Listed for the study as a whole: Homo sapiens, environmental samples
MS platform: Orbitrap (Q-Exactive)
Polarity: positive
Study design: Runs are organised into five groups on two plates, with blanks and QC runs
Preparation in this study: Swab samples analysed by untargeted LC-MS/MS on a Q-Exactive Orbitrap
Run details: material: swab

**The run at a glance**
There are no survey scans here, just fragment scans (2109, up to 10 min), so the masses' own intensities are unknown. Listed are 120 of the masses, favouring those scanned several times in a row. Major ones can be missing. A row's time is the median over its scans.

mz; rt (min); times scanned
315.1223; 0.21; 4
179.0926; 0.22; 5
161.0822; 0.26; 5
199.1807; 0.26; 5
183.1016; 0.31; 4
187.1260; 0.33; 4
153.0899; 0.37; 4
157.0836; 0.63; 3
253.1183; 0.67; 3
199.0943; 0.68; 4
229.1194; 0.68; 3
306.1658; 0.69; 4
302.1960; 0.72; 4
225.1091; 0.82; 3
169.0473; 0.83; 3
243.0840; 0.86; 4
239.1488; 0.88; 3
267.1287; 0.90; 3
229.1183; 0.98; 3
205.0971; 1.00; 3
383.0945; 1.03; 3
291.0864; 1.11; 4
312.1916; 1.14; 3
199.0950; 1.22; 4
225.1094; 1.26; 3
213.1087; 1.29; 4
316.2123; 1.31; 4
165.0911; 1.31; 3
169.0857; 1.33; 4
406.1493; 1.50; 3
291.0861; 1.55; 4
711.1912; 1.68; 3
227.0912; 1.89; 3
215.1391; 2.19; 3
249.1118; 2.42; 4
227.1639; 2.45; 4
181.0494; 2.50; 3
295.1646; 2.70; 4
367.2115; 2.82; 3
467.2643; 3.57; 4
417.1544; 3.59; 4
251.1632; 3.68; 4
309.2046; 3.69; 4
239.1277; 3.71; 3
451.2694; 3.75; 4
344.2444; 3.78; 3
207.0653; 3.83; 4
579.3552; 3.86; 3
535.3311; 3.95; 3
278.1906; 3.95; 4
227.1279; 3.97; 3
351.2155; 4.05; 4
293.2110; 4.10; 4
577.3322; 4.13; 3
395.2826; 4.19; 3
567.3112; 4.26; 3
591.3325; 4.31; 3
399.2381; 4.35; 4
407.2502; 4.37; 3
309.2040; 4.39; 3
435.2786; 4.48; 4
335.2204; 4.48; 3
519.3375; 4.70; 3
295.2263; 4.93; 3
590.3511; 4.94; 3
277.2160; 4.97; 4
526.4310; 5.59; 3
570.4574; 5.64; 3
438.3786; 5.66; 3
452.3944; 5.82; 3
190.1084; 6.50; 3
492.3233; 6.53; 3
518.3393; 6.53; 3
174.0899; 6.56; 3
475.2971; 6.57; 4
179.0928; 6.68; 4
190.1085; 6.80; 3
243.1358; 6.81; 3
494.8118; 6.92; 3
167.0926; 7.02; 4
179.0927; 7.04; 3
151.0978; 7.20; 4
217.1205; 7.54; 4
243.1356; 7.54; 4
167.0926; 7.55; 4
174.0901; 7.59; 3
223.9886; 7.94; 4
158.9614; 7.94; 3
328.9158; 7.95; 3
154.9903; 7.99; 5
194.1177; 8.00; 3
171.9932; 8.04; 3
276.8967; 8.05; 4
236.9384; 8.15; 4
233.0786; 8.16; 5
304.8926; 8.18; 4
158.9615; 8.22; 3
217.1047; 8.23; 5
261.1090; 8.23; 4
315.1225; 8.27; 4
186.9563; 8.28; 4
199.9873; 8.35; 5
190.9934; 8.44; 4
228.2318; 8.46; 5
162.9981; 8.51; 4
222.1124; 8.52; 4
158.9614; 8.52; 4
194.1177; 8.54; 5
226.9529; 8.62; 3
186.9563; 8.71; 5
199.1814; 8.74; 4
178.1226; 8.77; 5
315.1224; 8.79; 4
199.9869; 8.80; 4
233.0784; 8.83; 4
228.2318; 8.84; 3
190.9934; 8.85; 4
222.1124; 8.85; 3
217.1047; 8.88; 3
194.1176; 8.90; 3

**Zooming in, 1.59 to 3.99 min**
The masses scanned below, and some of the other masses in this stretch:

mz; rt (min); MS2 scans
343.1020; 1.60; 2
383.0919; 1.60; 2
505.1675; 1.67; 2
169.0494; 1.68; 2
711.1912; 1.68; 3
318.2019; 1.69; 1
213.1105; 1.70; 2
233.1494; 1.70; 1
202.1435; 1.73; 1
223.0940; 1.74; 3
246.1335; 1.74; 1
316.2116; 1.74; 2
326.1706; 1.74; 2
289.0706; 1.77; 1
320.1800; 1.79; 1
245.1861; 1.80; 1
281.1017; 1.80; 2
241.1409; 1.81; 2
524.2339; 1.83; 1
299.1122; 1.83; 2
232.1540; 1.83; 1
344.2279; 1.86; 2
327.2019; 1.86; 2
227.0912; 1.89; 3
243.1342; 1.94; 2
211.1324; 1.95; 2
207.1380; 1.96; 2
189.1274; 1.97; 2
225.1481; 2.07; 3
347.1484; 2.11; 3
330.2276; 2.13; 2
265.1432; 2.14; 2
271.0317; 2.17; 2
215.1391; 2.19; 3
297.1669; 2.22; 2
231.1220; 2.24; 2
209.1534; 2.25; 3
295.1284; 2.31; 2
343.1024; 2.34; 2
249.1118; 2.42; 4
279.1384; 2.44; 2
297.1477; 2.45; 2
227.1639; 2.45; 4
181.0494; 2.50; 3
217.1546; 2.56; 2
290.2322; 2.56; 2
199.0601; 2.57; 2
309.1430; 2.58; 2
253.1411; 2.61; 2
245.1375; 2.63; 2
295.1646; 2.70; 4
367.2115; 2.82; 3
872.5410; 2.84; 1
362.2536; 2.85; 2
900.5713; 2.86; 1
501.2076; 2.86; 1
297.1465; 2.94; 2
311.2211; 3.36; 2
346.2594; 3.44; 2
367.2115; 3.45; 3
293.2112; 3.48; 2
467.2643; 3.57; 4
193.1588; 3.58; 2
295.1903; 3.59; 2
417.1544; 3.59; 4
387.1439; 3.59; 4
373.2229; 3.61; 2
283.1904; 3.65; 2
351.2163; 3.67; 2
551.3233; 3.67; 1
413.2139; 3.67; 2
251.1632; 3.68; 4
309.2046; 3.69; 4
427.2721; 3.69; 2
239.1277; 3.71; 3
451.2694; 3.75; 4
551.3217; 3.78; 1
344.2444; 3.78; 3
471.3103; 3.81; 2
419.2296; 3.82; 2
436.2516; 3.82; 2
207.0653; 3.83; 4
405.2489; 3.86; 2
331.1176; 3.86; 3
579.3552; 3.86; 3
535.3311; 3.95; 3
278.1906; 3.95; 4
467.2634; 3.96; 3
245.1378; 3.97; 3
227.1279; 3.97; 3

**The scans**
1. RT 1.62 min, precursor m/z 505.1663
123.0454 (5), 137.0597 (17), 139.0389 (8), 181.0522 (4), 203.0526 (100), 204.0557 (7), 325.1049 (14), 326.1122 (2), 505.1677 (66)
[M+Na]+ of C23H30O11; a weak lead is Hovetrichoside A, COc1cc(C(CO)C(OC2OC(CO)C(O)C(O)C2O)c2ccc(O)c(OC)c2)ccc1O or something close to it. Class: Stilbenes.
Peak formulas, by exact mass:
  137.0597 C8H9O2+
  139.0389 C7H7O3+
  203.0526 C6H12NaO6+
  325.1049 C17H18NaO5+
  505.1677 C23H30NaO11+ (precursor)

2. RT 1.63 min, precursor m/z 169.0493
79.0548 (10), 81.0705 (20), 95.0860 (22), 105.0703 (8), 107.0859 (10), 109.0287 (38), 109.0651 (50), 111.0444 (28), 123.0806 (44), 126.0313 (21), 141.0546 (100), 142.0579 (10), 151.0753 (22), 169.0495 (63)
Likely formula C8H8O4 ([M+H]+, ion C8H9O4+).
Candidates for C8H8O4 [M+H]+, with the chance of each:
  2,6-Dimethoxyquinone, COC1=CC(=O)C=C(OC)C1=O (18%)
  2,5-Dimethoxy-1,4-benzoquinone, COC1=CC(=O)C(OC)=CC1=O (14%)
  4,5-dimethoxycyclohexa-3,5-diene-1,2-dione, COC1=CC(=O)C(=O)C=C1OC (5%)
  3,5-dimethoxycyclohexa-3,5-diene-1,2-dione, COC1=CC(=O)C(=O)C(OC)=C1 (4%)
  other (59%)
Peak formulas, by exact mass:
  79.0548 C6H7+
  81.0705 C6H9+
  109.0287 C6H5O2+
  111.0444 C6H7O2+
  126.0313 C6H6O3+•
  141.0546 C7H9O3+
  169.0495 C8H9O4+ (precursor)

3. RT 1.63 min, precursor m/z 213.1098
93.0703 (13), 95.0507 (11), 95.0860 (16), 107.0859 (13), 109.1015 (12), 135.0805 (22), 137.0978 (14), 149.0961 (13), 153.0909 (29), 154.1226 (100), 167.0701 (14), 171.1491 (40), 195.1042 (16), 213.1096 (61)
Tentative composition C9H18NaO4+. This spectrum alone may not be enough to confirm it. Much of the strong signal is not assigned to this ion.

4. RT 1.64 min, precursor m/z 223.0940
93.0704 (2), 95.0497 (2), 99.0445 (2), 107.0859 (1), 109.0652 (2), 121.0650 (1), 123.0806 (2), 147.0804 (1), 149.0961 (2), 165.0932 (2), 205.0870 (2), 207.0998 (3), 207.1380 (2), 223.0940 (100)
Likely formula C10H16O4 ([M+Na]+, ion C10H16NaO4+).
Peak formulas, by exact mass:
  93.0704 C7H9+
  95.0497 C6H7O+
  99.0445 C5H7O2+
  107.0859 C8H11+
  109.0652 C7H9O+
  121.0650 C8H9O+
  147.0804 C10H11O+
  149.0961 C10H13O+
  223.0940 C10H16NaO4+ (precursor)

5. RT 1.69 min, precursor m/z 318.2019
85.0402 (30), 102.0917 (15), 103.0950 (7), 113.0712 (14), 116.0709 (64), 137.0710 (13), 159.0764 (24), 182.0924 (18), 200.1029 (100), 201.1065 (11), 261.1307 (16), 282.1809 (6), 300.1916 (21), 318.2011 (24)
Tentative composition C14H28N3O5+.
Peak formulas, by exact mass:
  85.0402 C3H5N2O+
  102.0917 C5H12NO+
  113.0712 C5H9N2O+
  116.0709 C5H10NO2+
  137.0710 C7H9N2O+
  159.0764 C6H11N2O3+
  200.1029 C8H14N3O3+
  282.1809 C14H24N3O3+
  300.1916 C14H26N3O4+
  318.2011 C14H28N3O5+ (precursor)

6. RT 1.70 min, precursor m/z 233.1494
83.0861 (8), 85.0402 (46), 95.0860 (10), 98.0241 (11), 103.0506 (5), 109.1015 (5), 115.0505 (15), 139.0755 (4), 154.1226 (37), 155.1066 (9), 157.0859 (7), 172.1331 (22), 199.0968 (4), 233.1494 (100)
Composition C10H21N2O4+; not identified further.
Peak formulas, by exact mass:
  83.0861 C6H11+
  85.0402 C3H5N2O+
  95.0860 C7H11+
  98.0241 C4H4NO2+
  103.0506 C3H7N2O2+
  109.1015 C8H13+
  115.0505 C4H7N2O2+
  139.0755 C8H11O2+
  154.1226 C9H16NO+
  155.1066 C9H15O2+
  157.0859 C8H13O3+
  172.1331 C9H18NO2+
  233.1494 C10H21N2O4+ (precursor)

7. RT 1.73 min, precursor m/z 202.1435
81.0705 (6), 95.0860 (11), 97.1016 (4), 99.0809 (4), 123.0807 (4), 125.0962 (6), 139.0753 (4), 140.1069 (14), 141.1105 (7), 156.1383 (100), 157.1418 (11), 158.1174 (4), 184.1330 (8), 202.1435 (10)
Likely formula C10H19NO3 ([M+H]+, ion C10H20NO3+). Class: Carboxylic acids and derivatives.
Peak formulas, by exact mass:
  81.0705 C6H9+
  95.0860 C7H11+
  97.1016 C7H13+
  140.1069 C8H14NO+
  156.1383 C9H18NO+
  184.1330 C10H18NO2+
  202.1435 C10H20NO3+ (precursor)

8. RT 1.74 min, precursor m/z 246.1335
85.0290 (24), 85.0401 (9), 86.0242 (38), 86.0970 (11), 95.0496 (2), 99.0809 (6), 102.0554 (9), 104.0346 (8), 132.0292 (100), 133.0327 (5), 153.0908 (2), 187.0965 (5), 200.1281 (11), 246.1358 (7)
Likely formula C11H19NO5 ([M+H]+, ion C11H20NO5+). Class: Carboxylic acids and derivatives.
Candidates for C11H19NO5 [M+H]+, with the chance of each:
  CCCCCC(=O)CC(NCC(=O)O)C(=O)O (in silico) (20%)
  other (80%)
Peak formulas, by exact mass:
  85.0290 C4H5O2+
  86.0242 C3H4NO2+
  86.0970 C5H12N+
  99.0809 C6H11O+
  102.0554 C4H8NO2+
  104.0346 C3H6NO3+
  132.0292 C4H6NO4+
  187.0965 C9H15O4+
  200.1281 C10H18NO3+
  246.1358 C11H20NO5+ (precursor)

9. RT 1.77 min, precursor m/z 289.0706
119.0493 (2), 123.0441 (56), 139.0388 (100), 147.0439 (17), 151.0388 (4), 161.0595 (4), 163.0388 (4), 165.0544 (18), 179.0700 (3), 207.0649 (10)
Composition C15H13O6+; not identified further. Class: Flavonoids.
Peak formulas, by exact mass:
  123.0441 C7H7O2+
  139.0388 C7H7O3+
  147.0439 C9H7O2+
  161.0595 C10H9O2+
  165.0544 C9H9O3+
  207.0649 C11H11O4+

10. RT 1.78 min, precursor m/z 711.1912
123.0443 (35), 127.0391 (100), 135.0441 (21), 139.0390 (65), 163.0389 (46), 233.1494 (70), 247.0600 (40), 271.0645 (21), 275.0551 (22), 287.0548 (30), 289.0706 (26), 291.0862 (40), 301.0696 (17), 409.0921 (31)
Likely formula C35H34O16 ([M+H]+, ion C35H35O16+). Class: Flavonoids.
Candidates for C35H34O16 [M+H]+, with the chance of each:
  Oc1cc(O)c2c(c1)OC(c1ccc(O)c(O)c1)C(OC1OCC(O)C(O)C1O)C2c1c(O)cc(O)c2c1OC(c1ccc(O)c(O)c1)C(O)C2 (in silico) (16%)
  Oc1cc(O)c2c(c1)OC(c1ccc(O)c(O)c1)C(O)C2c1c(OC2OCC(O)C(O)C2O)cc(O)c2c1OC(c1ccc(O)c(O)c1)C(O)C2 (6%)
  other (78%)
Peak formulas, by exact mass:
  123.0443 C7H7O2+
  127.0391 C6H7O3+
  135.0441 C8H7O2+
  139.0390 C7H7O3+
  163.0389 C9H7O3+
  247.0600 C13H11O5+
  275.0551 C14H11O6+
  287.0548 C15H11O6+
  289.0706 C15H13O6+
  291.0862 C15H15O6+
  301.0696 C16H13O6+
  409.0921 C22H17O8+

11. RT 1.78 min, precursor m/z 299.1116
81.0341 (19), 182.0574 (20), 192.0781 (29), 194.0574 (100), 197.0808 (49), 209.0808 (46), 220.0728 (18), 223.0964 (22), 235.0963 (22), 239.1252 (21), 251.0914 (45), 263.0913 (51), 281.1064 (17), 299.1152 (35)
Composition C14H19O7+; not identified further.
Peak formulas, by exact mass:
  81.0341 C5H5O+
  182.0574 C9H10O4+•
  192.0781 C11H12O3+•
  194.0574 C10H10O4+•
  197.0808 C10H13O4+
  209.0808 C11H13O4+
  220.0728 C12H12O4+•
  223.0964 C12H15O4+
  235.0963 C13H15O4+
  251.0914 C13H15O5+
  263.0913 C14H15O5+
  299.1152 C14H19O7+ (precursor)

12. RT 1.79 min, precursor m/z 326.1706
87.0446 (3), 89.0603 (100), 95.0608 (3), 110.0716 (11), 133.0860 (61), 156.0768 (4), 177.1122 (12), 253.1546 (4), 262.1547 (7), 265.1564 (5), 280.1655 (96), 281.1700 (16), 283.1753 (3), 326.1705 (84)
Likely formula C15H23N3O5 ([M+H]+, ion C15H24N3O5+).
Candidates for C15H23N3O5 [M+H]+, with the chance of each:
  O=C(O)CCCCCCCC(=O)NC(Cc1cnc[nH]1)C(=O)O (in silico) (13%)
  other (87%)
Peak formulas, by exact mass:
  89.0603 C4H9O2+
  110.0716 C5H8N3+
  133.0860 C6H13O3+
  156.0768 C6H10N3O2+
  177.1122 C8H17O4+
  262.1547 C14H20N3O2+
  280.1655 C14H22N3O3+
  326.1705 C15H24N3O5+ (precursor)

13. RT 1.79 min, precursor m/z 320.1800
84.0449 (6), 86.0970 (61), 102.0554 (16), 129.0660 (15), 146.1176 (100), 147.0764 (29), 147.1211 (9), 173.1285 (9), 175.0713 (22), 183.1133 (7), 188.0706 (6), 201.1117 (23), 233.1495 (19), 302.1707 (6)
Likely formula C13H25N3O6 ([M+H]+, ion C13H26N3O6+). Class: Polypeptides.
Candidates for C13H25N3O6 [M+H]+, with the chance of each:
  COC(=O)C(CC(C)C)NC(=O)C(CO)NC(=O)C(N)CO (in silico) (19%)
  CCC(C)C(NC(=O)C(CO)NC(=O)C(N)CO)C(=O)OC (in silico) (3%)
  other (78%)
Peak formulas, by exact mass:
  84.0449 C4H6NO+
  86.0970 C5H12N+
  102.0554 C4H8NO2+
  129.0660 C5H9N2O2+
  146.1176 C7H16NO2+
  147.0764 C5H11N2O3+
  173.1285 C8H17N2O2+
  175.0713 C6H11N2O4+
  183.1133 C9H15N2O2+
  188.0706 C11H10NO2+
  201.1117 C10H17O4+
  233.1495 C10H21N2O4+
  302.1707 C13H24N3O5+

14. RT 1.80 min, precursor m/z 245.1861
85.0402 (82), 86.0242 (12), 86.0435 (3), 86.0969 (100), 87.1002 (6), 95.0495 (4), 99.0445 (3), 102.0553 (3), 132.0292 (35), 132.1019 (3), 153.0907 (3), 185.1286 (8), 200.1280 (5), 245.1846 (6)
Likely formula C12H24N2O3 ([M+H]+, ion C12H25N2O3+). Class: Carboxylic acids and derivatives.
Candidates for C12H24N2O3 [M+H]+, with the chance of each:
  H-Leu-Ile-OH, CCC(C)C(NC(=O)C(N)CC(C)C)C(=O)O (7%)
  Leucylleucine, CC(C)CC(N)C(=O)NC(CC(C)C)C(=O)O (5%)
  other (88%)
Peak formulas, by exact mass:
  85.0402 C3H5N2O+
  86.0242 C3H4NO2+
  86.0969 C5H12N+
  95.0495 C6H7O+
  185.1286 C9H17N2O2+
  200.1280 C10H18NO3+
  245.1846 C12H25N2O3+ (precursor)

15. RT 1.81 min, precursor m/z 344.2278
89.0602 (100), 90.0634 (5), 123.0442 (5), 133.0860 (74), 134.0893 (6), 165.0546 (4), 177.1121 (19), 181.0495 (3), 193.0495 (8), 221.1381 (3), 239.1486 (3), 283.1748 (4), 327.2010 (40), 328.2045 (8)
heptaethylene glycol, OCCOCCOCCOCCOCCOCCOCCO; C14H30O8, [M+NH4]+. No standard was run. Class: Organooxygen compounds.
Candidates for C14H30O8 [M+NH4]+, with the chance of each:
  heptaethylene glycol, OCCOCCOCCOCCOCCOCCOCCO (95%)
  other (5%)
Peak formulas, by exact mass:
  89.0602 C4H9O2+
  123.0442 C7H7O2+
  133.0860 C6H13O3+
  177.1121 C8H17O4+
  327.2010 C14H31O8+

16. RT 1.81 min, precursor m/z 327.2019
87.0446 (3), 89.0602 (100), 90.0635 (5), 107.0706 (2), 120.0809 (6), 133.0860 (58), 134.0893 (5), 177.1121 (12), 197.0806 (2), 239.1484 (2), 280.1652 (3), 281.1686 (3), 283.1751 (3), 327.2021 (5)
Comes out with scan 15, and the two masses fit one molecule, C14H30O8, as [M+NH4]+ there and [M+H]+ here. heptaethylene glycol, OCCOCCOCCOCCOCCOCCOCCO; C14H30O8, [M+H]+. No standard was run. Class: Organooxygen compounds.
Candidates for C14H30O8 [M+H]+, with the chance of each:
  heptaethylene glycol, OCCOCCOCCOCCOCCOCCOCCO (94%)
  other (6%)
Peak formulas, by exact mass:
  89.0602 C4H9O2+
  133.0860 C6H13O3+
  177.1121 C8H17O4+
  327.2021 C14H31O8+ (precursor)

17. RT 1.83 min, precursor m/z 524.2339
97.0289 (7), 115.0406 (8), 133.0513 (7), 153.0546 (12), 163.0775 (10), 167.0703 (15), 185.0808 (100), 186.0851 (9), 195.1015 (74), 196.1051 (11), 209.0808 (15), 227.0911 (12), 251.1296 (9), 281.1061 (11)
Likely formula C22H34O13 ([M+NH4]+, ion C22H38NO13+).
Peak formulas, by exact mass:
  97.0289 C5H5O2+
  153.0546 C8H9O3+
  167.0703 C9H11O3+
  185.0808 C9H13O4+
  195.1015 C11H15O3+
  209.0808 C11H13O4+
  227.0911 C11H15O5+
  281.1061 C17H15NO3+•

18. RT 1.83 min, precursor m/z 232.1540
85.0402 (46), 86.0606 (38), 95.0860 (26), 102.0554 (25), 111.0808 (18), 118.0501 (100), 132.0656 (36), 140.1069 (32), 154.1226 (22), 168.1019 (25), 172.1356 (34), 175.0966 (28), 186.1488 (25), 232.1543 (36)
Composition C11H22NO4+; not identified further.
Peak formulas, by exact mass:
  86.0606 C4H8NO+
  95.0860 C7H11+
  102.0554 C4H8NO2+
  111.0808 C7H11O+
  118.0501 C4H8NO3+
  132.0656 C5H10NO3+
  140.1069 C8H14NO+
  154.1226 C9H16NO+
  168.1019 C9H14NO2+
  175.0966 C8H15O4+
  186.1488 C10H20NO2+
  232.1543 C11H22NO4+ (precursor)

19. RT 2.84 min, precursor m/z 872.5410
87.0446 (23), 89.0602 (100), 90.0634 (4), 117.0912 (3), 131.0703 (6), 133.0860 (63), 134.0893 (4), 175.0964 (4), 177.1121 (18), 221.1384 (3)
Likely OCCOCCOCCOCCOCCOCCOCCOCCOCCOCCOCCOCCOCCOCCOCCOCCOCCOCCOCCO (C38H78O20, [M+NH4]+). Class: Organooxygen compounds.
Candidates for C38H78O20 [M+NH4]+, with the chance of each:
  OCCOCCOCCOCCOCCOCCOCCOCCOCCOCCOCCOCCOCCOCCOCCOCCOCCOCCOCCO (73%)
  other (27%)
Peak formulas, by exact mass:
  87.0446 C4H7O2+
  89.0602 C4H9O2+
  131.0703 C6H11O3+
  133.0860 C6H13O3+
  175.0964 C8H15O4+
  177.1121 C8H17O4+

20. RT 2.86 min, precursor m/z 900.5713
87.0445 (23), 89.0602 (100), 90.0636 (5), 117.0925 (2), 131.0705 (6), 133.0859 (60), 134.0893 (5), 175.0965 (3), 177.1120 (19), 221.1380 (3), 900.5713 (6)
Tentative composition C40H86NO20+.
Peak formulas, by exact mass:
  87.0445 C4H7O2+
  89.0602 C4H9O2+
  131.0705 C6H11O3+
  133.0859 C6H13O3+
  177.1120 C8H17O4+
  900.5713 C40H86NO20+ (precursor)

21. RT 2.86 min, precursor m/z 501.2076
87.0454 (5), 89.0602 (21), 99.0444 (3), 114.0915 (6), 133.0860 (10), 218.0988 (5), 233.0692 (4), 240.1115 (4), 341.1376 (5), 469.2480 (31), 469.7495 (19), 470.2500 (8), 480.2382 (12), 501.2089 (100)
Tentative composition C25H34NaO9+. This ion alone may not settle the call.

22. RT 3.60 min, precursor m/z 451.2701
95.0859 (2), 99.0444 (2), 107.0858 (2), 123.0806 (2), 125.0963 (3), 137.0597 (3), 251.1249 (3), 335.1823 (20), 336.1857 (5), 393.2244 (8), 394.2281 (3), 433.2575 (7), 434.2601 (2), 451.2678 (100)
Small ions: 107.0858 C8H11+, 99.0444 C5H7O2+, 95.0859 C7H11+. No confident formula. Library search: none.

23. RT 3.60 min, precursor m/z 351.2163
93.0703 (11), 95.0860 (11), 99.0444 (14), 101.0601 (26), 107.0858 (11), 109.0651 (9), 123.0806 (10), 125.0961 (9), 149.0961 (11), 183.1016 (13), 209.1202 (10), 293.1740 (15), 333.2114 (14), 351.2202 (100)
Small ions: 109.0651 C7H9O+, 107.0858 C8H11+, 101.0601 C5H9O2+, 99.0444 C5H7O2+, 95.0860 C7H11+, 93.0703 C7H9+. No confident formula. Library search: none.

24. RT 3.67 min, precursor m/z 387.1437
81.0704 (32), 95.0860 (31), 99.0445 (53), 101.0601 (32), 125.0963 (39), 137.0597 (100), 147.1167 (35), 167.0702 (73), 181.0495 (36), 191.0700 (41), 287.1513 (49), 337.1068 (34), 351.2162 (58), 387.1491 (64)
Small ions: 147.1167 C11H15+, 101.0601 C5H9O2+, 99.0445 C5H7O2+, 95.0860 C7H11+, 81.0704 C6H9+. No confident formula. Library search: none.

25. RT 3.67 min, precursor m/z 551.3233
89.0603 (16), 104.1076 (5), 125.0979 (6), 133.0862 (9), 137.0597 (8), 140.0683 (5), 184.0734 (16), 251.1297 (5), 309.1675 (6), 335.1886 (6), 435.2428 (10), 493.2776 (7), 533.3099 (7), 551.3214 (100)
Small ions: 133.0862 C6H13O3+, 104.1076 C5H14NO+, 89.0603 C4H9O2+. Commonly read as 133.0862 (polyethylene glycol unit), 104.1076 (choline), 89.0603 (polyethylene glycol unit), though other structures fit. No confident formula. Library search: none.

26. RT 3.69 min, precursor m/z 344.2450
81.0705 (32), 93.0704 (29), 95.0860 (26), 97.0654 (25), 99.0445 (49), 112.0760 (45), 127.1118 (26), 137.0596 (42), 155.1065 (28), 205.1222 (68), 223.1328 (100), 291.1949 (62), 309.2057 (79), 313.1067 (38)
Tentative composition C18H34NO5+. A better scan would help confirm this.
Peak formulas, by exact mass:
  81.0705 C6H9+
  93.0704 C7H9+
  95.0860 C7H11+
  97.0654 C6H9O+
  99.0445 C5H7O2+
  127.1118 C8H15O+
  137.0596 C8H9O2+
  155.1065 C9H15O2+
  291.1949 C18H27O3+
  309.2057 C18H29O4+

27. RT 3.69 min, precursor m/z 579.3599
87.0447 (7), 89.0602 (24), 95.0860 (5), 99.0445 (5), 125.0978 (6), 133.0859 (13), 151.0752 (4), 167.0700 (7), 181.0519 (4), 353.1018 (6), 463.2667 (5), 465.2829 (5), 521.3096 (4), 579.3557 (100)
Small ions: 99.0445 C5H7O2+, 95.0860 C7H11+, 89.0602 C4H9O2+, 87.0447 C4H7O2+. Commonly read as 89.0602 (polyethylene glycol unit), though other structures fit. No confident formula. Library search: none.

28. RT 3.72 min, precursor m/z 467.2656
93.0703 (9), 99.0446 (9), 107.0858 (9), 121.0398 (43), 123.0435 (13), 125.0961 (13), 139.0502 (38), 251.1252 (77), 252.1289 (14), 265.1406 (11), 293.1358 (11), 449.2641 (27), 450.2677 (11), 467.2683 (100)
Small ions: 139.0502 C6H7N2O2+, 107.0858 C8H11+, 99.0446 C5H7O2+, 93.0703 C7H9+. No confident formula. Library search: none.

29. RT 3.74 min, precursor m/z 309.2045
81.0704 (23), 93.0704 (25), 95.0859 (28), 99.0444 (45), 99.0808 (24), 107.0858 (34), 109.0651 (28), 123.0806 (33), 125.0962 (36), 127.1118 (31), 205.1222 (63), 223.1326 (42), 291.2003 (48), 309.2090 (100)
Small ions: 127.1118 C8H15O+, 109.0651 C7H9O+, 107.0858 C8H11+, 99.0808 C6H11O+, 99.0444 C5H7O2+, 95.0859 C7H11+, 93.0704 C7H9+, 81.0704 C6H9+. No confident formula. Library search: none.

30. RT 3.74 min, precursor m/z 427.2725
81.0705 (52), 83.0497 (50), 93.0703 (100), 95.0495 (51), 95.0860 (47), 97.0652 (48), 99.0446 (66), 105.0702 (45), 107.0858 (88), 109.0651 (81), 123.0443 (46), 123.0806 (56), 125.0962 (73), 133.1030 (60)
Small ions: 123.0443 C7H7O2+, 109.0651 C7H9O+, 107.0858 C8H11+, 105.0702 C8H9+, 99.0446 C5H7O2+, 97.0652 C6H9O+, 95.0860 C7H11+, 95.0495 C6H7O+, 93.0703 C7H9+, 83.0497 C5H7O+, 81.0705 C6H9+. No confident formula. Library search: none.

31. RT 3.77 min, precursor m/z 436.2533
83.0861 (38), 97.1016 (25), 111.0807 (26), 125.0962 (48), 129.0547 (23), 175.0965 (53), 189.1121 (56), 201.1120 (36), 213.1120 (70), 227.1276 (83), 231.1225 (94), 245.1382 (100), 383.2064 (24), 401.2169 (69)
Tentative composition C20H38NO9+.
Peak formulas, by exact mass:
  83.0861 C6H11+
  97.1016 C7H13+
  111.0807 C7H11O+
  129.0547 C6H9O3+
  175.0965 C8H15O4+
  189.1121 C9H17O4+
  201.1120 C10H17O4+
  213.1120 C11H17O4+
  227.1276 C12H19O4+
  231.1225 C11H19O5+
  245.1382 C12H21O5+
  383.2064 C20H31O7+
  401.2169 C20H33O8+

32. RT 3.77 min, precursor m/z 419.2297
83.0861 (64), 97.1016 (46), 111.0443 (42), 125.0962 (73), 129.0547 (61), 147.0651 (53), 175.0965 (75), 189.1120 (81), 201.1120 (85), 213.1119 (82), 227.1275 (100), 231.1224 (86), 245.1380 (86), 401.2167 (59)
Likely magnesium adduct ion: MgC17H36N4O4Cl+.

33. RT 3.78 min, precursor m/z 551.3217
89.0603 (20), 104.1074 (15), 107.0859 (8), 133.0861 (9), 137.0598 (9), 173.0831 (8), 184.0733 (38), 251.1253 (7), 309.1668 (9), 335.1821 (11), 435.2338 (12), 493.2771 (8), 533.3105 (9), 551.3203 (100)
Neutral losses: H2O to 533.3105. Small ions: 133.0861 C6H13O3+, 107.0859 C8H11+, 104.1074 C5H14NO+, 89.0603 C4H9O2+. Commonly read as 133.0861 (polyethylene glycol unit), 104.1074 (choline), 89.0603 (polyethylene glycol unit), though other structures fit. No confident formula. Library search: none.

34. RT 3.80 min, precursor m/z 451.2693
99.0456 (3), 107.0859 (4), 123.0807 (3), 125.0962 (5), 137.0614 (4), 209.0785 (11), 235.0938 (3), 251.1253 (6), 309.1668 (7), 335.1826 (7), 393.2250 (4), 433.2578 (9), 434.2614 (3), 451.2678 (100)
Neutral losses: H2O to 433.2578. Small ions: 107.0859 C8H11+. No confident formula. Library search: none.

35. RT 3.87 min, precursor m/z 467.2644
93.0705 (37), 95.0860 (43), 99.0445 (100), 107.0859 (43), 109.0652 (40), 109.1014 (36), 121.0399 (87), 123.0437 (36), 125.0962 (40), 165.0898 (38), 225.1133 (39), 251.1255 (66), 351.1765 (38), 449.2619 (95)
Tentative composition C25H39O8+. A better scan would help confirm this.
Peak formulas, by exact mass:
  93.0705 C7H9+
  95.0860 C7H11+
  99.0445 C5H7O2+
  107.0859 C8H11+
  109.0652 C7H9O+
  109.1014 C8H13+
  123.0437 C7H7O2+
  225.1133 C12H17O4+

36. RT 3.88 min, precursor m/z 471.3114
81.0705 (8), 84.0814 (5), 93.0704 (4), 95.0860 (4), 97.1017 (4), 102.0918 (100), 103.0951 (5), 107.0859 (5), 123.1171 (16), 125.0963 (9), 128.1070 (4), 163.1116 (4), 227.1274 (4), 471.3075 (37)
Small ions: 123.1171 C9H15+, 102.0918 C5H12NO+, 84.0814 C5H10N+, 81.0705 C6H9+. No confident formula. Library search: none.

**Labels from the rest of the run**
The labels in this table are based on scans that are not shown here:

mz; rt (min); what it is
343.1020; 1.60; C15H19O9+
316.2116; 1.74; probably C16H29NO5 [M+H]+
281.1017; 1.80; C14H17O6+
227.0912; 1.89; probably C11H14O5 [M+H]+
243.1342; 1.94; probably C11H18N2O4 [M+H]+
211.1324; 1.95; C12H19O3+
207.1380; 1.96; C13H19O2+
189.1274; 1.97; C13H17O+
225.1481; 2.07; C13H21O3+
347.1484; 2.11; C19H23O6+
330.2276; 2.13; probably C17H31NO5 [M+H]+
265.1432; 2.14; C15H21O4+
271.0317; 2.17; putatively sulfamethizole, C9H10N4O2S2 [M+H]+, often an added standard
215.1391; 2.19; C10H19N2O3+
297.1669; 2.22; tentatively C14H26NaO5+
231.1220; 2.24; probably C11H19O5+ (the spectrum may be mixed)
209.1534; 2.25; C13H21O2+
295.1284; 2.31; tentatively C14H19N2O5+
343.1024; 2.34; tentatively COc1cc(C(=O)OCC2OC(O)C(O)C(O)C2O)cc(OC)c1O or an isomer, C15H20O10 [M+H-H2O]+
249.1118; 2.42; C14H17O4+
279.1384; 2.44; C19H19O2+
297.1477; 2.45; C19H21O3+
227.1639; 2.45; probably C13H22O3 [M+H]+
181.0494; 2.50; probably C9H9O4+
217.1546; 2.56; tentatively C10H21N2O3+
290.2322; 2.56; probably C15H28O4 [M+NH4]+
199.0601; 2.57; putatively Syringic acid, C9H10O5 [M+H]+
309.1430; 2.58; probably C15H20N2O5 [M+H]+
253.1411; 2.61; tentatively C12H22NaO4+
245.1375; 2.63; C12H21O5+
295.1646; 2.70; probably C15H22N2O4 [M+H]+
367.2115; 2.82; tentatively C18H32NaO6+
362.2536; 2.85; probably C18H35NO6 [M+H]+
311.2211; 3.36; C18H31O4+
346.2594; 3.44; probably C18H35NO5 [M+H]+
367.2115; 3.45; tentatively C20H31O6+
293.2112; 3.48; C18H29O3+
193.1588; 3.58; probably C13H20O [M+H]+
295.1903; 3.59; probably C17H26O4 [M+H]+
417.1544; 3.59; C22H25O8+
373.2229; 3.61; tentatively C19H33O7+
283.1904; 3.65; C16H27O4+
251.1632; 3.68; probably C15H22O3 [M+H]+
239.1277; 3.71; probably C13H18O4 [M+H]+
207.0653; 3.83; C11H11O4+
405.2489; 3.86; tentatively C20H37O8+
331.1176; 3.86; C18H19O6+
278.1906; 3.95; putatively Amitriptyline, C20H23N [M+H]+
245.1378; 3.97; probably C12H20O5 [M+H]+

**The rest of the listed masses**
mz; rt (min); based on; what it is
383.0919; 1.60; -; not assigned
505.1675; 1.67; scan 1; tentatively Hovetrichoside A or an isomer, C23H30O11 [M+Na]+
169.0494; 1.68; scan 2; probably C8H8O4 [M+H]+
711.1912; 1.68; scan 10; probably C35H34O16 [M+H]+
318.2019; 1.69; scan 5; tentatively C14H28N3O5+
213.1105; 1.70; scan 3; tentatively C9H18NaO4+ (the spectrum may be mixed)
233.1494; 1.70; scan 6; C10H21N2O4+
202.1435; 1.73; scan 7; probably C10H19NO3 [M+H]+
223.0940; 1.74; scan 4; probably C10H16O4 [M+Na]+
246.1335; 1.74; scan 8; probably C11H19NO5 [M+H]+
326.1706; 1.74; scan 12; probably C15H23N3O5 [M+H]+
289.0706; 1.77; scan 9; C15H13O6+
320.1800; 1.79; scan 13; probably C13H25N3O6 [M+H]+
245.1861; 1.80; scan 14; probably C12H24N2O3 [M+H]+
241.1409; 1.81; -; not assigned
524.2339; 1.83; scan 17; probably C22H34O13 [M+NH4]+
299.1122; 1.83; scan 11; C14H19O7+
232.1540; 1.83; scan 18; C11H22NO4+
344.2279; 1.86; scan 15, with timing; probably [M+NH4]+ of the molecule that gives 327.2019 (heptaethylene glycol), usually a lab contaminant
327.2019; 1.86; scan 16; heptaethylene glycol, C14H30O8 [M+H]+, usually a lab contaminant
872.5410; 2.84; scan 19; likely OCCOCCOCCOCCOCCOCCOCCOCCOCCOCCOCCOCCOCCOCCOCCOCCOCCOCCOCCO, C38H78O20 [M+NH4]+, usually a lab contaminant
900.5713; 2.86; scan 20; tentatively C40H86NO20+, in a PEG-type series, so probably a contaminant
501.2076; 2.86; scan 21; tentatively C25H34NaO9+
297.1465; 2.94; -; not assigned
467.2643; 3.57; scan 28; not assigned
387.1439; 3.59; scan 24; not assigned
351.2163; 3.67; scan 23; not assigned
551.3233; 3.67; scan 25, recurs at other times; not assigned (perhaps background, or a peak's tail)
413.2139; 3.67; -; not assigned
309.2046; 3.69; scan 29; not assigned
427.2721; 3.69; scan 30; not assigned
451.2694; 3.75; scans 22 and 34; not assigned
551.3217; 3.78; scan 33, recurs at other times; not assigned (perhaps background, or a peak's tail)
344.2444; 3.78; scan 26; tentatively C18H34NO5+
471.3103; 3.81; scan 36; not assigned
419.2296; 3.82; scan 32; probably a magnesium adduct ion
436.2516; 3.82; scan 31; tentatively C20H38NO9+
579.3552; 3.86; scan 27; not assigned
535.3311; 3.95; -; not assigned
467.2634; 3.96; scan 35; tentatively C25H39O8+
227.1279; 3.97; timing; probably [M+H-H2O]+ of the molecule that gives 245.1378 (C12H20O5)

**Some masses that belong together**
- At 1.86 min, 2 masses probably come from one molecule, heptaethylene glycol (C14H30O8), usually a lab contaminant: 327.2019 [M+H]+ and 344.2279 [M+NH4]+.
- At 3.97 min, 2 masses probably come from one molecule, C12H20O5: 245.1378 [M+H]+ and 227.1279 [M+H-H2O]+.